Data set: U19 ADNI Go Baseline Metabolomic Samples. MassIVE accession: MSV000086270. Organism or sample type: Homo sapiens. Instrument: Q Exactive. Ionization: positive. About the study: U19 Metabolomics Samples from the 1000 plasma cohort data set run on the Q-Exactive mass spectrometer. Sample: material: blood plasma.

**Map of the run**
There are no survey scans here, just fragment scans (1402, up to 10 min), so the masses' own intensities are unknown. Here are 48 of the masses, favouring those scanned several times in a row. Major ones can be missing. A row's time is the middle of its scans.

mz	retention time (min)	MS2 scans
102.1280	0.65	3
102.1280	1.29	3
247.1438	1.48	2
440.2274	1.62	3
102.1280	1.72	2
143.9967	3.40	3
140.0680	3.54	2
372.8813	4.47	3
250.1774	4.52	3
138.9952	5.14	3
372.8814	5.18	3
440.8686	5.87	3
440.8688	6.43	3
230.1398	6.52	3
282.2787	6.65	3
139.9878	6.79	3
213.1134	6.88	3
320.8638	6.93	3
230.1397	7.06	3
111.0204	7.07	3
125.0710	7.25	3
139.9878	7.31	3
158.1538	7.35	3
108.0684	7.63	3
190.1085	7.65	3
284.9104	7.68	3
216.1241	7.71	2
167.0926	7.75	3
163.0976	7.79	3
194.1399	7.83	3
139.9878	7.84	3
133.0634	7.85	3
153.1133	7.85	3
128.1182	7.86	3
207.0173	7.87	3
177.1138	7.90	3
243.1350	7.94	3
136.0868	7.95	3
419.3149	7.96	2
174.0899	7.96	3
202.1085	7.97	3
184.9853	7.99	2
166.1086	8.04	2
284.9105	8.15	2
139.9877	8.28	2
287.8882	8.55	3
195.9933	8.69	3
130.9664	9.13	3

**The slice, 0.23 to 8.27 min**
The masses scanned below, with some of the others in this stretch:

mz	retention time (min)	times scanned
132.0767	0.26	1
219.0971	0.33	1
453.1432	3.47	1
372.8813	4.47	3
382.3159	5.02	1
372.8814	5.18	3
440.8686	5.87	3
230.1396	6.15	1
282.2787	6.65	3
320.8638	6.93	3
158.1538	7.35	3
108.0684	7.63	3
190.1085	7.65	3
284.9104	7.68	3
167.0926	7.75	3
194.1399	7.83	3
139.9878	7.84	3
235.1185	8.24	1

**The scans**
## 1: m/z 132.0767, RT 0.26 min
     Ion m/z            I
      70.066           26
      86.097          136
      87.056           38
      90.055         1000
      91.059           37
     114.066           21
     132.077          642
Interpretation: The ion is C4H10N3O2+.
Peak formulas, by exact mass: 90.055 C3H8NO2+ (loss of CH2N2) | 132.077 precursor

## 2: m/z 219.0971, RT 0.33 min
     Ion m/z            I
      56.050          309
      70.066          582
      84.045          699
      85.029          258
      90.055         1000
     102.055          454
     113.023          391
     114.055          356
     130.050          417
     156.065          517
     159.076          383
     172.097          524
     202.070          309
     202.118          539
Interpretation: C8H15N2O5+; most likely C8H14N2O5 as [M+H]+. No structure assigned. Class: Carboxylic acids and derivatives.
Peak formulas, by exact mass: 56.050 C3H6N+ | 70.066 C4H8N+ | 84.045 C4H6NO+ | 85.029 C4H5O2+ | 90.055 C3H8NO2+ | 102.055 C4H8NO2+ | 113.023 C5H5O3+ | 114.055 C5H8NO2+ | 130.050 C5H8NO3+ (loss of C3H7NO2) | 156.065 C7H10NO3+ (loss of CH5NO2) | 159.076 C6H11N2O3+ (loss of C2H4O2) | 202.070 C8H12NO5+ (loss of NH3)

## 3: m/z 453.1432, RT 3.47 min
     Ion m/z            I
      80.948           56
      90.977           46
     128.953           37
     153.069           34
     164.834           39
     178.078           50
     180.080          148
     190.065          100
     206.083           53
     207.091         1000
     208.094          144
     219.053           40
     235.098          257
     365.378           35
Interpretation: C22H22ClN6O3+; most likely C22H21ClN6O3 as [M+H]+. No structure assigned.
Possible structures for C22H21ClN6O3 [M+H]+ (probability): CC(O)CCc1nc(Cl)c(C(=O)O)n1Cc1ccc(-c2ccccc2-c2nn[nH]n2)cc1 (in silico) 9% | CCCC(O)c1nc(Cl)c(C(=O)O)n1Cc1ccc(-c2ccccc2-c2nn[nH]n2)cc1 (in silico) 3% | other 88%
Peak formulas, by exact mass: 180.080 C13H10N+ | 190.065 C14H8N+ | 207.091 C14H11N2+ | 219.053 C8H12ClN2O3+ | 235.098 C14H11N4+

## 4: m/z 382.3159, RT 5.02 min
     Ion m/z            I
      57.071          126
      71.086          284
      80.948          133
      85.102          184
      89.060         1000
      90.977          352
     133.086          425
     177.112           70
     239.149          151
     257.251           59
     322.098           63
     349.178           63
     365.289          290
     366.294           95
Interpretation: C19H44NO6+; most likely C19H40O6 as [M+NH4]+. No structure assigned. Class: Organooxygen compounds.
Possible structures for C19H40O6 [M+NH4]+ (probability): 3,6,9,12,15-Pentaoxatetracosan-1-ol, CCCCCCCCCOCCOCCOCCOCCOCCO 51% | CCC(C)CCCCCOCCOCCOCCOCCOCCO 5% | CC(C)CCCCCCOCCOCCOCCOCCOCCO 4% | CCCCCC(C)CCOCCOCCOCCOCCOCCO 4% | CCCCCCC(C)COCCOCCOCCOCCOCCO 3% | other 33%
Peak formulas, by exact mass: 57.071 C4H9+ | 71.086 C5H11+ | 85.102 C6H13+ | 89.060 C4H9O2+ | 133.086 C6H13O3+ | 177.112 C8H17O4+ | 239.149 C10H23O6+ | 365.289 C19H41O6+ (loss of NH3)

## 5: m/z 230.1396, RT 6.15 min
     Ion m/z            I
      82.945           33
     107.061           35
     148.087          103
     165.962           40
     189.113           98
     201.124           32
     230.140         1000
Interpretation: The ion is C12H16N5+.
Peak formulas, by exact mass: 107.061 C6H7N2+ | 148.087 C8H10N3+ (loss of C4H6N2) | 189.113 C10H13N4+ (loss of C2H3N) | 230.140 precursor

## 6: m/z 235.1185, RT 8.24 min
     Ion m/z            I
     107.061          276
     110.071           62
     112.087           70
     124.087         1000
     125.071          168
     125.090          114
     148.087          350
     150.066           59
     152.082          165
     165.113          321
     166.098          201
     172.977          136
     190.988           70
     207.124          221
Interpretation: Tentative composition C11H15N4O2+.
Peak formulas, by exact mass: 107.061 C6H7N2+ | 110.071 C5H8N3+ | 112.087 C5H10N3+ | 124.087 C6H10N3+ | 125.071 C6H9N2O+ | 148.087 C8H10N3+ (loss of C3H5NO2) | 150.066 C7H8N3O+ (loss of C4H7NO) | 152.082 C7H10N3O+ (loss of C4H5NO) | 165.113 C8H13N4+ (loss of C3H2O2) | 166.098 C8H12N3O+ (loss of C3H3NO) | 207.124 C10H15N4O+ (loss of CO)

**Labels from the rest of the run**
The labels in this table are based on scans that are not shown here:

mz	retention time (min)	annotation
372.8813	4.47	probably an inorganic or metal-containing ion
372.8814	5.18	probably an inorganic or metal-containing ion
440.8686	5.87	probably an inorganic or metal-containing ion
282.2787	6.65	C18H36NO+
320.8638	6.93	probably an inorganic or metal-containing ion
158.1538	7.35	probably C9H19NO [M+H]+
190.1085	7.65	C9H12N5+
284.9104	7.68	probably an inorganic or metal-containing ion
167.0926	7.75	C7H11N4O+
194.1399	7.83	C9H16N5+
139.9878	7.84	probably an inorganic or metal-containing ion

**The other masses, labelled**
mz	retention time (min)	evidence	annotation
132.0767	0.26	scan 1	C4H10N3O2+
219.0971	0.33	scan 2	probably C8H14N2O5 [M+H]+
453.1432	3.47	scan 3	probably C22H21ClN6O3 [M+H]+
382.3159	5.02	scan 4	probably C19H40O6 [M+NH4]+
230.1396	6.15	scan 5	C12H16N5+
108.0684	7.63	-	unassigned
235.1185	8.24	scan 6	tentatively C11H15N4O2+